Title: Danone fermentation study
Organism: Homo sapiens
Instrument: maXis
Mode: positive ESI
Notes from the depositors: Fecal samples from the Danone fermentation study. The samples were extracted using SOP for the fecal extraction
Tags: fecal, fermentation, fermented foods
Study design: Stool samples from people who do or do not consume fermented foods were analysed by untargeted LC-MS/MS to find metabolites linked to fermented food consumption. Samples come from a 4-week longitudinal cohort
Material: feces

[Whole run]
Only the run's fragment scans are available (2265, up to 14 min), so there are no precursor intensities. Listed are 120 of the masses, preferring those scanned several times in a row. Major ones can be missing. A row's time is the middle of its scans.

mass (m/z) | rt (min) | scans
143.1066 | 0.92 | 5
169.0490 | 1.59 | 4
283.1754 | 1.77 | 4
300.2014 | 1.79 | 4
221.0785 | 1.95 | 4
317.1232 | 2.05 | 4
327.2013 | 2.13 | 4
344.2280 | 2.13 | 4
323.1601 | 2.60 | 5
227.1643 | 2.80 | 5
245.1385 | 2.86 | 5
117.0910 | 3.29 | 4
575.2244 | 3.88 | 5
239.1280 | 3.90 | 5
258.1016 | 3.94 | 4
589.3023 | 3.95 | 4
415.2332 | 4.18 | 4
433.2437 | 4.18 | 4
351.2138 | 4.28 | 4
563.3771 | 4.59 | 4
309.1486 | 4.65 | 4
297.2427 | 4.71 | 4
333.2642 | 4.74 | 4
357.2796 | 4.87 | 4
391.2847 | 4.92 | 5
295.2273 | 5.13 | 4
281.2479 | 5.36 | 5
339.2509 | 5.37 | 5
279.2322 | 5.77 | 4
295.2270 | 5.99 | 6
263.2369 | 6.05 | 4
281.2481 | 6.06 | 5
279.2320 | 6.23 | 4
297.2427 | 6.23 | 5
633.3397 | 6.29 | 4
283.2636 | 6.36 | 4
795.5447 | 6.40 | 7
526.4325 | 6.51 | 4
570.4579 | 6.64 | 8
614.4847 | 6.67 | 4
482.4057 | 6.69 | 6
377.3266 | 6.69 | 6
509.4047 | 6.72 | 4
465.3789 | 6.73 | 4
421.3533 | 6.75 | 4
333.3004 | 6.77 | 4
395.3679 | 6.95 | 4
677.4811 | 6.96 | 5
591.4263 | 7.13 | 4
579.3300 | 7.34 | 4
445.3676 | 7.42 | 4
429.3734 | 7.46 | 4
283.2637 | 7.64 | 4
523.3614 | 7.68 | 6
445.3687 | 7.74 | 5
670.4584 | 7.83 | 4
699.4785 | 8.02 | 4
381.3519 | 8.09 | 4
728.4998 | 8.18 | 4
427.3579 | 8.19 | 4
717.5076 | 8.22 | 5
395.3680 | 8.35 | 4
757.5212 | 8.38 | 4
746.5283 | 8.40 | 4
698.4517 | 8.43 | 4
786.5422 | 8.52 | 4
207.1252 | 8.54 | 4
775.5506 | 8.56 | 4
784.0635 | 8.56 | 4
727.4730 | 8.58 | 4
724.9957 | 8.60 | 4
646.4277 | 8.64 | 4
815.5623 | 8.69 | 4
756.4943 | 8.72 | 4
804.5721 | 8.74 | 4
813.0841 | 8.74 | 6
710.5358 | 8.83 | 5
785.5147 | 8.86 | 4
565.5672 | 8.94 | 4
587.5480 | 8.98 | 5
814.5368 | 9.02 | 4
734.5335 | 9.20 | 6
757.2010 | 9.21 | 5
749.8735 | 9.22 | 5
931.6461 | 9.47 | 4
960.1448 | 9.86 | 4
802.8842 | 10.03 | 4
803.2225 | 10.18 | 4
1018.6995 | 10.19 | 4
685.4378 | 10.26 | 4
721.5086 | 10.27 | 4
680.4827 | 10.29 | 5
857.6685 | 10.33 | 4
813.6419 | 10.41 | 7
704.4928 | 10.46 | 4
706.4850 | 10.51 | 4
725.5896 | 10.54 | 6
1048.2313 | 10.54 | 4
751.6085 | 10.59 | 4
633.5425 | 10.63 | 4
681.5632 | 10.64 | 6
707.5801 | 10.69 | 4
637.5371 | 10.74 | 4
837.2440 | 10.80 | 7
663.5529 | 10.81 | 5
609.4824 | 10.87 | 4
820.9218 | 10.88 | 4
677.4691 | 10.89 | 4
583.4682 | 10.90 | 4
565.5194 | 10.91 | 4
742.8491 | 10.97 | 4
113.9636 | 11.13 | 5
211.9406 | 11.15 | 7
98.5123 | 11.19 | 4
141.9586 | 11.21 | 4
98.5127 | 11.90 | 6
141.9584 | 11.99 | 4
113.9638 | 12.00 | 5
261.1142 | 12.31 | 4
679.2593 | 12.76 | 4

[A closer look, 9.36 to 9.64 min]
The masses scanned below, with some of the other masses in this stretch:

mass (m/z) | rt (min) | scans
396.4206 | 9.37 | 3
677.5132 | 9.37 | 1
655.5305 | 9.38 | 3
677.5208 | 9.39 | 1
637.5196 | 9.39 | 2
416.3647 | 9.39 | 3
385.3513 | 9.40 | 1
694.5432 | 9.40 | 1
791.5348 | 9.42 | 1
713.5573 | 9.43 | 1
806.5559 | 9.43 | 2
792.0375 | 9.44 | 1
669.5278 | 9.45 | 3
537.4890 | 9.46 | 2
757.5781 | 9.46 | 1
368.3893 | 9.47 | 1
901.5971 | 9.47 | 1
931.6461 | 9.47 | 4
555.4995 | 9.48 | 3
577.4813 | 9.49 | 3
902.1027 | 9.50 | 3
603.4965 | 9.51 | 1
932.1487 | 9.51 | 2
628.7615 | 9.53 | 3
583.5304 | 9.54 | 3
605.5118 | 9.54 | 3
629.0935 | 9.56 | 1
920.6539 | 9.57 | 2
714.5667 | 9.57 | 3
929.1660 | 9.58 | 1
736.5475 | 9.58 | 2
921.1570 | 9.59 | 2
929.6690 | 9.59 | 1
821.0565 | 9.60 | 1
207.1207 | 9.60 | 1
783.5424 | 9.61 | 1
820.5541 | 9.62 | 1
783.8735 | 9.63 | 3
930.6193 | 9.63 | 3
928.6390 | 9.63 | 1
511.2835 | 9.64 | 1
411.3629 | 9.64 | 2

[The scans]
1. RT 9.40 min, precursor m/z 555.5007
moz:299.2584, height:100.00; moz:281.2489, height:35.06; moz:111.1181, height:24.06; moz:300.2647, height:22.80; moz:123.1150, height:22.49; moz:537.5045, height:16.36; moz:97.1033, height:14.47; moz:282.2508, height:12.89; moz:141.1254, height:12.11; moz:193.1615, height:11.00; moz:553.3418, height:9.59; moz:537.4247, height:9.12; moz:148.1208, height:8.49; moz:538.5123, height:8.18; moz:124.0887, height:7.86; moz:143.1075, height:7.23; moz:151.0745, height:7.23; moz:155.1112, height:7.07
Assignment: Tentative composition C34H67O5+. This scan alone may not settle the call.

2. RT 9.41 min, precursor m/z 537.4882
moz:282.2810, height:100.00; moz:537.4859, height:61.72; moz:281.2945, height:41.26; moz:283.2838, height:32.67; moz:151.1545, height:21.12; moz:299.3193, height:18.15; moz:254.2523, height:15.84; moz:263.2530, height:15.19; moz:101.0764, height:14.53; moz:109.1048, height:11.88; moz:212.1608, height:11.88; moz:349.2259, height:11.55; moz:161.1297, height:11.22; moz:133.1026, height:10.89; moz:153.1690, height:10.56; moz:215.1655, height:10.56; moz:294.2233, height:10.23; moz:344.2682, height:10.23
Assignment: Tentative composition C34H65O4+. Another ion of the same compound would help confirm this. Much of the strong signal is not assigned to this ion.

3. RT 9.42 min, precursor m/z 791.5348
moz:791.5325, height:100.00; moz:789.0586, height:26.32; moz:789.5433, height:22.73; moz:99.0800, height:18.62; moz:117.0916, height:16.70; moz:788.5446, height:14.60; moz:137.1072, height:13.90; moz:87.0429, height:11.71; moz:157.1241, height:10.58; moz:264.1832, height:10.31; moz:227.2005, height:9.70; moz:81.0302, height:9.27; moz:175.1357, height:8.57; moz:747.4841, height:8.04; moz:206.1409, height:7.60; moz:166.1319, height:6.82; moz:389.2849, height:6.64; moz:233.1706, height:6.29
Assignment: Fragments with one fitting formula: 137.1072 C8H13N2+, 117.0916 C6H13O2+.

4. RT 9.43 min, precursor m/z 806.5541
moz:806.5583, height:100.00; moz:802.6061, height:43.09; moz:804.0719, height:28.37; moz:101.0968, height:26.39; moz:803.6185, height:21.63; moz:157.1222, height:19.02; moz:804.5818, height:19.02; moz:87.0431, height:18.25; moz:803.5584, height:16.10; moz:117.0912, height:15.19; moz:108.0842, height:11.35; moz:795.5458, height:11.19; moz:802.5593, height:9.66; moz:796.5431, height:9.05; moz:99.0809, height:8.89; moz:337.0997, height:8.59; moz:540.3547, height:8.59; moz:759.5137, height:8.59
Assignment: Fragments with one fitting formula: 157.1222 C9H17O2+, 117.0912 C6H13O2+, 101.0968 C6H13O+, 99.0809 C6H11O+.

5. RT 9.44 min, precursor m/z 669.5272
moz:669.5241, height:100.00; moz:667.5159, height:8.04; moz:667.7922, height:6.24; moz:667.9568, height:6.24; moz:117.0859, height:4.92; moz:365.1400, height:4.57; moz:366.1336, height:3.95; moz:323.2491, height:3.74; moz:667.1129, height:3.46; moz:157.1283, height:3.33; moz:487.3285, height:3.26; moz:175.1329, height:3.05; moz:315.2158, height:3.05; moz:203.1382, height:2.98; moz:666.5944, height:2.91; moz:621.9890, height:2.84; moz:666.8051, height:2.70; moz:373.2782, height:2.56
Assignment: Unknown.

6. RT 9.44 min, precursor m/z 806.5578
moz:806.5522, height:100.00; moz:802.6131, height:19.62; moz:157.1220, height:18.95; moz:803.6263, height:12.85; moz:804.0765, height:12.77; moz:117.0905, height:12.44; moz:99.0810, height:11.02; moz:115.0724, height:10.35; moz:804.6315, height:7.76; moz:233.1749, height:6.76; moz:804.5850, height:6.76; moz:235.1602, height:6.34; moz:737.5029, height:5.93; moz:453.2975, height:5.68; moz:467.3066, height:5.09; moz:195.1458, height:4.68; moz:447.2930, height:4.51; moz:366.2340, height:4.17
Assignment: Fragments with one fitting formula: 99.0810 C6H11O+.

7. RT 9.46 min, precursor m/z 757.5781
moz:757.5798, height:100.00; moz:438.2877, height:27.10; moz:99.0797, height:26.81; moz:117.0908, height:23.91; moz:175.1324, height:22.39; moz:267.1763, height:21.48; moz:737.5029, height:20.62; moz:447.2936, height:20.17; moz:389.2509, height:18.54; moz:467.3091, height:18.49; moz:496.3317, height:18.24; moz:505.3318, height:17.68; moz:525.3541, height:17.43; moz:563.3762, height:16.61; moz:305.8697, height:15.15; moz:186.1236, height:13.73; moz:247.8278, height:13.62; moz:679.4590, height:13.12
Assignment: Not annotated.

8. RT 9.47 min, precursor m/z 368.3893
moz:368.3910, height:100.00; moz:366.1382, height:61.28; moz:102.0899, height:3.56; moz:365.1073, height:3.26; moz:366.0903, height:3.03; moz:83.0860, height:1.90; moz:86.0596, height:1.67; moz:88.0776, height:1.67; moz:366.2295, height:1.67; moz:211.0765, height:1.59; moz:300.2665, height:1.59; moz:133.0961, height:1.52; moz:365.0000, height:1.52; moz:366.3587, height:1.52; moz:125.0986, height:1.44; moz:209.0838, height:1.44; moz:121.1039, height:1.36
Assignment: Tentative composition C24H50NO+. This spectrum alone may not be enough to confirm it.

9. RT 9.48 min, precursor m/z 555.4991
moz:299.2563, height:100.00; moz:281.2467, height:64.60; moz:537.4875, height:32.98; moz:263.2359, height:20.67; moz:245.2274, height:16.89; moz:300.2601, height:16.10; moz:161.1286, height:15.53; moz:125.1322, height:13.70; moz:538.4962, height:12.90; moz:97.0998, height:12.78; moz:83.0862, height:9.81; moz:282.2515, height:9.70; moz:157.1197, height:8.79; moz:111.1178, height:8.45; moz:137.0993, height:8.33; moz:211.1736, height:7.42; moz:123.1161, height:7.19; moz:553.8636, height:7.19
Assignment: Ion C34H67O5+, likely [M+H]+ of C34H66O5; structure open.

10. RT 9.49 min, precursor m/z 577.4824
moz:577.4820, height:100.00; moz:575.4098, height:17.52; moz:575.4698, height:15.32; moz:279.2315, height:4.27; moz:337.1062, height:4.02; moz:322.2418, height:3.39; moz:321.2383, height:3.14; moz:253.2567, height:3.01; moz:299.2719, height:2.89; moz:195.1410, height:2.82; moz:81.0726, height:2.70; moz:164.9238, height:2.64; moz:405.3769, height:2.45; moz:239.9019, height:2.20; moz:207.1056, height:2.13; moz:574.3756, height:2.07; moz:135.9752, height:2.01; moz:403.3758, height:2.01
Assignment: Comes out with scan 9, and together they fit one molecule, C34H66O5, as [M+H]+ there and [M+Na]+ here. The ion is then C34H66NaO5+.

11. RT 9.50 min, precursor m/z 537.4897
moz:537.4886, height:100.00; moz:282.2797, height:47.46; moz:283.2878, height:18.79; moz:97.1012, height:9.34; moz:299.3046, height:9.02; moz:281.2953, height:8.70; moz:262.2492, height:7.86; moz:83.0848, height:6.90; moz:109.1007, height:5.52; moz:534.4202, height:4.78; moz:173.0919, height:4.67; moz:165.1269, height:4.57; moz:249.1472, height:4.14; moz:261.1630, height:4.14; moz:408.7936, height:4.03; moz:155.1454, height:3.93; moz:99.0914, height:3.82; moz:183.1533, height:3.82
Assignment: Fragments with one fitting formula: 173.0919 C7H13N2O3+, 109.1007 C8H13+, 99.0914 C5H11N2+, 97.1012 C7H13+.

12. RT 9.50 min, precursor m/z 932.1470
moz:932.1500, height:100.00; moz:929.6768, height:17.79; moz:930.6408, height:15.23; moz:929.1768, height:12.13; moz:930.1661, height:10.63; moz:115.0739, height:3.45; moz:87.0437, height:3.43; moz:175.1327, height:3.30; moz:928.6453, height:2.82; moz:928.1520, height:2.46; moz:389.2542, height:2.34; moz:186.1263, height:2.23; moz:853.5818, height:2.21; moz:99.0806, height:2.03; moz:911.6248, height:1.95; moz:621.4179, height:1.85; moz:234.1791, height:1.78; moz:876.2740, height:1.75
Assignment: Fragments with one fitting formula: 99.0806 C6H11O+, 87.0437 C4H7O2+.

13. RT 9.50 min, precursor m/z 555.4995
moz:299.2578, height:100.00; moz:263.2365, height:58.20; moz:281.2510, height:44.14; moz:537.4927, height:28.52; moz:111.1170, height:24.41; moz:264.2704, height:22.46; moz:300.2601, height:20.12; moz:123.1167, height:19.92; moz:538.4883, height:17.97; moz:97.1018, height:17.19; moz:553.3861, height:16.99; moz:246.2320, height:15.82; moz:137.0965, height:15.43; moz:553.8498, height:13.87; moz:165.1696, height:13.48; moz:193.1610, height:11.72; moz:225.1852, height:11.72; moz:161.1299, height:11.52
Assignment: Tentative composition C34H67O5+.
Assigned peaks:
- 97.1018 C7H13+
- 111.1170 C8H15+
- 123.1167 C9H15+
- 137.0965 C9H13O+
- 225.1852 C14H25O2+
- 263.2365 C18H31O+
- 299.2578 C18H35O3+

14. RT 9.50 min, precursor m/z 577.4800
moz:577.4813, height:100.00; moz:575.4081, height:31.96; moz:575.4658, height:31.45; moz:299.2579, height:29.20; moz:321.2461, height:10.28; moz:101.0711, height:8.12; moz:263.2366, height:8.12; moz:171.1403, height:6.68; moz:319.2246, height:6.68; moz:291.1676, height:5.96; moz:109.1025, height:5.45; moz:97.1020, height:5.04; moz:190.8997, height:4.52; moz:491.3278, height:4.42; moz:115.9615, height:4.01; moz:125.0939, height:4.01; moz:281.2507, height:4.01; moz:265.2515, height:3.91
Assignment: Comes out with scan 9, and the two masses fit one molecule, C34H66O5, as [M+H]+ there and [M+Na]+ here. The ion is then C34H66NaO5+.

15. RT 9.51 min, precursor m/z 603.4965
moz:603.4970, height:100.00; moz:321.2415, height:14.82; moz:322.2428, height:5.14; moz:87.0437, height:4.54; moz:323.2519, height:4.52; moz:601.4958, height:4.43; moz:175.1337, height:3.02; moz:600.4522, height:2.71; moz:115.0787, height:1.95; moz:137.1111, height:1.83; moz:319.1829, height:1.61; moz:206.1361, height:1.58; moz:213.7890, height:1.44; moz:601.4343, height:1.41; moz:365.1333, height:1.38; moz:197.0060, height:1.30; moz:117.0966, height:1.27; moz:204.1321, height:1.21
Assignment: The ion is C36H68NaO5+. This scan alone may not settle the call.

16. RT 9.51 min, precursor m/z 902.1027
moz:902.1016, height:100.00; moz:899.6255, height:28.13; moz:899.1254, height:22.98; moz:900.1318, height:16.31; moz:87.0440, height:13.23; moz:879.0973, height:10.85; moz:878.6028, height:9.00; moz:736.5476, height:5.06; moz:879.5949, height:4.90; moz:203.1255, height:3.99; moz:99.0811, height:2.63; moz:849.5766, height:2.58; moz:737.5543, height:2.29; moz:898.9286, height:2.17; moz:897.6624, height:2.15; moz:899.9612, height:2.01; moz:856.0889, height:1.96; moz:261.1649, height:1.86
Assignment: Fragments with one fitting formula: 99.0811 C6H11O+, 87.0440 C4H7O2+.

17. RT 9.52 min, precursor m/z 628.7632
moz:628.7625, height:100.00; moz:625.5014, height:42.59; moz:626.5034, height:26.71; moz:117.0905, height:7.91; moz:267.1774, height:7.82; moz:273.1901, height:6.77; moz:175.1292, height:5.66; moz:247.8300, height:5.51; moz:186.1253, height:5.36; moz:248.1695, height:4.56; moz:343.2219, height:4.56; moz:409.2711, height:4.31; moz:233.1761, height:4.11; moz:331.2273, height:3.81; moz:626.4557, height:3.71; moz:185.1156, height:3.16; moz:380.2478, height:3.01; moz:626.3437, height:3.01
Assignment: Reads as inorganic or metal-containing ion. This scan alone may not settle the call.

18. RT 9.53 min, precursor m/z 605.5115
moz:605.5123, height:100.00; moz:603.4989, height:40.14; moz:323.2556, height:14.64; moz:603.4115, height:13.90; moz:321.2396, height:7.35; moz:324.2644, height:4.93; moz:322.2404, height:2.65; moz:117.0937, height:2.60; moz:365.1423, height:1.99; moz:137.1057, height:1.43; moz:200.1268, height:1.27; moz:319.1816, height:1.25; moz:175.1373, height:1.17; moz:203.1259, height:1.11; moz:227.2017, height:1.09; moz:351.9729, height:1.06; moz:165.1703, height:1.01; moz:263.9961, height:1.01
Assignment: Tentative composition C36H70NaO5+.

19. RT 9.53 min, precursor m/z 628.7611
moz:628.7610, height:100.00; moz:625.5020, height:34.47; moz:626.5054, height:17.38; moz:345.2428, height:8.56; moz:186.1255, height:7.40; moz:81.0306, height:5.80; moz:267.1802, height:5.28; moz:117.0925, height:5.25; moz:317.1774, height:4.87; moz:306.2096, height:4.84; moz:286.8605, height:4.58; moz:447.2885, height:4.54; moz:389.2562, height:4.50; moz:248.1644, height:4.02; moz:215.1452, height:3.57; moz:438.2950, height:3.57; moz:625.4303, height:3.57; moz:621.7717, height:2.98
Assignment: Reads as inorganic or metal-containing ion. This scan alone may not settle the call.

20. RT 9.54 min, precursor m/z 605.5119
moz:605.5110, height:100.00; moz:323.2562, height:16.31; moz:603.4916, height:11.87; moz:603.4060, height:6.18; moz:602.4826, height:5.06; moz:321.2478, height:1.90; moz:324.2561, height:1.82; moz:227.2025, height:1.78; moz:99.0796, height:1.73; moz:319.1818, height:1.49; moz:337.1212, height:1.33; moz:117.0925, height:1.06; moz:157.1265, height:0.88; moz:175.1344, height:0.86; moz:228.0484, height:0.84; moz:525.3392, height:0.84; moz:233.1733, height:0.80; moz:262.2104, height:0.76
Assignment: The ion is C36H70NaO5+. Another ion of the same compound would help confirm this.

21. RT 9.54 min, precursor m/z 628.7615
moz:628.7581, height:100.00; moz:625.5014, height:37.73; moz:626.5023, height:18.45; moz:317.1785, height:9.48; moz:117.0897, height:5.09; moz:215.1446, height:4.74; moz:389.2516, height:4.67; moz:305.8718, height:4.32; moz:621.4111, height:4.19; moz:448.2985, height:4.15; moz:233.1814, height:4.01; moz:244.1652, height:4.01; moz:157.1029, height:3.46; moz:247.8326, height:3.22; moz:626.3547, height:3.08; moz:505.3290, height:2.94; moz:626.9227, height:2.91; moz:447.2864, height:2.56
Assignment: Reads as inorganic or metal-containing ion. This scan alone may not settle the call.

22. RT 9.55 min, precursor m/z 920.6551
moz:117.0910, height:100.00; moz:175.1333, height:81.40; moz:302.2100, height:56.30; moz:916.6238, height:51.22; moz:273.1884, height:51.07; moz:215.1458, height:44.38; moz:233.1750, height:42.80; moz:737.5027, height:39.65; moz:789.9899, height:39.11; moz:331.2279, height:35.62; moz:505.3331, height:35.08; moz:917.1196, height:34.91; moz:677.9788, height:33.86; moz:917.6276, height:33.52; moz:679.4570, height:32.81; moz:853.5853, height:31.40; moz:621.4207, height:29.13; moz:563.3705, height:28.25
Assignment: Fragments with one fitting formula: 117.0910 C6H13O2+.

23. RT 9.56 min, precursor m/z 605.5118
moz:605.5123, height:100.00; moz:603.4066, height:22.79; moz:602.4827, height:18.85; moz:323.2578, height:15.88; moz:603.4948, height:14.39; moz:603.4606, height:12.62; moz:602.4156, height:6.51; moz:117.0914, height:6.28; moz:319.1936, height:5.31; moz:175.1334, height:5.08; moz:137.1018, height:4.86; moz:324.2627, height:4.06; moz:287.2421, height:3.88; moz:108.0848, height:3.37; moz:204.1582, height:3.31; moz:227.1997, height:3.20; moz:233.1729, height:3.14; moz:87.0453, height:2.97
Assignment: The ion is C36H70NaO5+. Another ion of the same compound would help confirm this.

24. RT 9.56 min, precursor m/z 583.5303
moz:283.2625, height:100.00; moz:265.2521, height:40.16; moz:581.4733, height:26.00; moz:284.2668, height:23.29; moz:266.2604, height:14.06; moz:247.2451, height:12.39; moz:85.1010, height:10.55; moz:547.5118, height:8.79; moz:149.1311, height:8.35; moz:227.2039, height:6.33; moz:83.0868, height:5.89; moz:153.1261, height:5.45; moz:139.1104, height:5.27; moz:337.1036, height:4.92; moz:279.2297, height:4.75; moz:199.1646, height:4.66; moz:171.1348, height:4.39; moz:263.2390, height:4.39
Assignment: Ion C36H71O5+, likely [M+H]+ of C36H70O5; structure open. Class: Fatty Acyls. This scan alone may not settle the call.
Assigned peaks:
- 85.1010 C6H13+
- 265.2521 C18H33O+
- 283.2625 C18H35O2+
Chance of each structure for C36H70O5 [M+H]+:
- 12-(12-hydroxyoctadecanoyloxy)octadecanoic acid, CCCCCCC(O)CCCCCCCCCCC(=O)OC(CCCCCC)CCCCCCCCCCC(=O)O: 0.11
- 12-(7-hydroxyoctadecanoyloxy)octadecanoic acid, CCCCCCCCCCCC(O)CCCCCC(=O)OC(CCCCCC)CCCCCCCCCCC(=O)O: 0.05
- something else: 0.84

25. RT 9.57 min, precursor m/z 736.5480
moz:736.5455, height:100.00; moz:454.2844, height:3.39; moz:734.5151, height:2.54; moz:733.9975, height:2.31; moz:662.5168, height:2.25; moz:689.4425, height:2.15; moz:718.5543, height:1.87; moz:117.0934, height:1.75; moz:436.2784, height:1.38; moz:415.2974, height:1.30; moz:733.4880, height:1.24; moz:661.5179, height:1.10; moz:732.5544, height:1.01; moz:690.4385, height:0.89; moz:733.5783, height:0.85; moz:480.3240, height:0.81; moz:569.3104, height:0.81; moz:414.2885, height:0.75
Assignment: The ion is C44H75NNaO6+. Another ion of the same compound would help confirm this.

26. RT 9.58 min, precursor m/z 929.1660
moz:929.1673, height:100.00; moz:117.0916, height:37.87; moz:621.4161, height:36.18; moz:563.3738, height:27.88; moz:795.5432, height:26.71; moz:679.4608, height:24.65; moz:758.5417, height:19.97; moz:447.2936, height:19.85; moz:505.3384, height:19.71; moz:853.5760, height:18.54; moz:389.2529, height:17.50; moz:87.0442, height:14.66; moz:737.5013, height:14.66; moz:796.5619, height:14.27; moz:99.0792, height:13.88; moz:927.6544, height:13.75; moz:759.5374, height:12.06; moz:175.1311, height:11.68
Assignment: Fragments with one fitting formula: 117.0916 C6H13O2+, 87.0442 C4H7O2+.

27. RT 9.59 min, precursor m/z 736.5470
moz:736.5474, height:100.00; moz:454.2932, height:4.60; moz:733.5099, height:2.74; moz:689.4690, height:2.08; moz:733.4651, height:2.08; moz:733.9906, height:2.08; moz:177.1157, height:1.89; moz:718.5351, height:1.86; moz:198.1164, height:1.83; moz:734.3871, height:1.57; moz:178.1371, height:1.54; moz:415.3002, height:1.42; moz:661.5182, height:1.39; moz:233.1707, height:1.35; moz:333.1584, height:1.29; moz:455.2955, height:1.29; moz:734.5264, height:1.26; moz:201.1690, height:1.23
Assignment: Tentative composition C44H75NNaO6+. Another ion of the same compound would help confirm this.

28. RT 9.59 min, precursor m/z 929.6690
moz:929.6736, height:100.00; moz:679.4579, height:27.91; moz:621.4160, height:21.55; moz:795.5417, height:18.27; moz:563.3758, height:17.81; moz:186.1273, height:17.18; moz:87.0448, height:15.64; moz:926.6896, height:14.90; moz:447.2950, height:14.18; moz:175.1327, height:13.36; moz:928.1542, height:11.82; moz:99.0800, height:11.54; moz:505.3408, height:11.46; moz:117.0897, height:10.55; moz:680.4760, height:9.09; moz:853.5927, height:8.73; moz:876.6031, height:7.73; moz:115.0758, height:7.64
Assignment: Fragments with one fitting formula: 115.0758 C6H11O2+, 87.0448 C4H7O2+.

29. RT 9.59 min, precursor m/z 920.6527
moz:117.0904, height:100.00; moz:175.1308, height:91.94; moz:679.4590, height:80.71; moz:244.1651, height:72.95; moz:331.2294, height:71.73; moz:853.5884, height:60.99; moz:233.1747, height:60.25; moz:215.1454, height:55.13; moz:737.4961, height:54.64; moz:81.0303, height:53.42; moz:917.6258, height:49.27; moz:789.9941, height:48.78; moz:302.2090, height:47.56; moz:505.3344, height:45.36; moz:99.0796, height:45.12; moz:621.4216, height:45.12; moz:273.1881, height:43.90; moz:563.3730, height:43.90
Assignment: Not annotated.

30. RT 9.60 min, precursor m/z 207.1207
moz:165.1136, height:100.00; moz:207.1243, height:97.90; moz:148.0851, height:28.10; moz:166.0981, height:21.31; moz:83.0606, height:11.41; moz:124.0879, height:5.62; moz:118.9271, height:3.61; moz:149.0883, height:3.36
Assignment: Fragments with one fitting formula: 83.0606 C4H7N2+.

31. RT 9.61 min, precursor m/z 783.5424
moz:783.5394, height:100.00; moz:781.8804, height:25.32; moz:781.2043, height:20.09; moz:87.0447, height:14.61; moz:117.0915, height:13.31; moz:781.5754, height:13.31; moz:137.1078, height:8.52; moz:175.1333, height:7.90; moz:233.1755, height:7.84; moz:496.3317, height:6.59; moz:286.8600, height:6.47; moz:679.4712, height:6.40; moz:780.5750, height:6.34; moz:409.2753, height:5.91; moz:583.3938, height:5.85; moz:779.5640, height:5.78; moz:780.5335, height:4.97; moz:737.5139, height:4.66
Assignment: Fragments with one fitting formula: 137.1078 C8H13N2+, 117.0915 C6H13O2+, 87.0447 C4H7O2+.

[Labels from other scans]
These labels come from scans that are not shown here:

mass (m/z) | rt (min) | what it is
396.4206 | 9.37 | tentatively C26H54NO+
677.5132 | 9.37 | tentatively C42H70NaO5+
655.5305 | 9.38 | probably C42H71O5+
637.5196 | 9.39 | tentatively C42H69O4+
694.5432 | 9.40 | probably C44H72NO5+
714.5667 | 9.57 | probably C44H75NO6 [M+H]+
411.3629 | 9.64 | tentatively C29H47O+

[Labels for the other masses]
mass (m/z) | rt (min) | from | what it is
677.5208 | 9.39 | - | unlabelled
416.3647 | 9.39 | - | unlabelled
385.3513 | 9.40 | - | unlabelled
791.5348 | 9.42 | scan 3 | unlabelled
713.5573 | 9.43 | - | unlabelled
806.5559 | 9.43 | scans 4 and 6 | unlabelled
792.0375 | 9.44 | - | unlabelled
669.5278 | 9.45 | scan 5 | unlabelled
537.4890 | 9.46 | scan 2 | tentatively C34H65O4+ (the spectrum may be mixed)
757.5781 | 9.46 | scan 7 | unlabelled
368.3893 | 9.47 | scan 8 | tentatively C24H50NO+
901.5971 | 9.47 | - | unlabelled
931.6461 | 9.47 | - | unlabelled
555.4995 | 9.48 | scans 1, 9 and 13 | probably C34H66O5 [M+H]+
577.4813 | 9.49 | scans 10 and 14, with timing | probably [M+Na]+ of the molecule that gives 555.4995 (C34H66O5)
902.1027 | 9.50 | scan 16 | unlabelled
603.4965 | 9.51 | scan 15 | probably C36H68NaO5+
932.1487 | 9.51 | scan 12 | unlabelled
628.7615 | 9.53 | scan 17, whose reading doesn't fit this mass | unlabelled
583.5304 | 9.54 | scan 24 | probably C36H70O5 [M+H]+
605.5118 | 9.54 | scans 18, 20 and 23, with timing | probably [M+Na]+ of the molecule that gives 583.5304 (C36H70O5)
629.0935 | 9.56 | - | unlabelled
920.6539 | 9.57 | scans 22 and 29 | unlabelled
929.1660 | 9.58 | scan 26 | unlabelled
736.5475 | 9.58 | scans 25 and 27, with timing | probably [M+Na]+ of the molecule that gives 714.5667 (C44H75NO6)
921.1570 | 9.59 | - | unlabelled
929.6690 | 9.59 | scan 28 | unlabelled
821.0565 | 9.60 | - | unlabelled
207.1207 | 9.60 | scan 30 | unlabelled
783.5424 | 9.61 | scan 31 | unlabelled
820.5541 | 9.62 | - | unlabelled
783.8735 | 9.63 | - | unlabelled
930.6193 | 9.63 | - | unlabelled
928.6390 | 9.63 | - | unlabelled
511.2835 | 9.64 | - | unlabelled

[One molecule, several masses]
- At 9.48 min, 2 masses probably come from one molecule, C34H66O5: 555.4995 [M+H]+ and 577.4813 [M+Na]+.
- At 9.54 min, 2 masses probably come from one molecule, C36H70O5: 583.5304 [M+H]+ and 605.5118 [M+Na]+.
- At 9.57 min, 2 masses probably come from one molecule, C44H75NO6: 714.5667 [M+H]+ and 736.5475 [M+Na]+.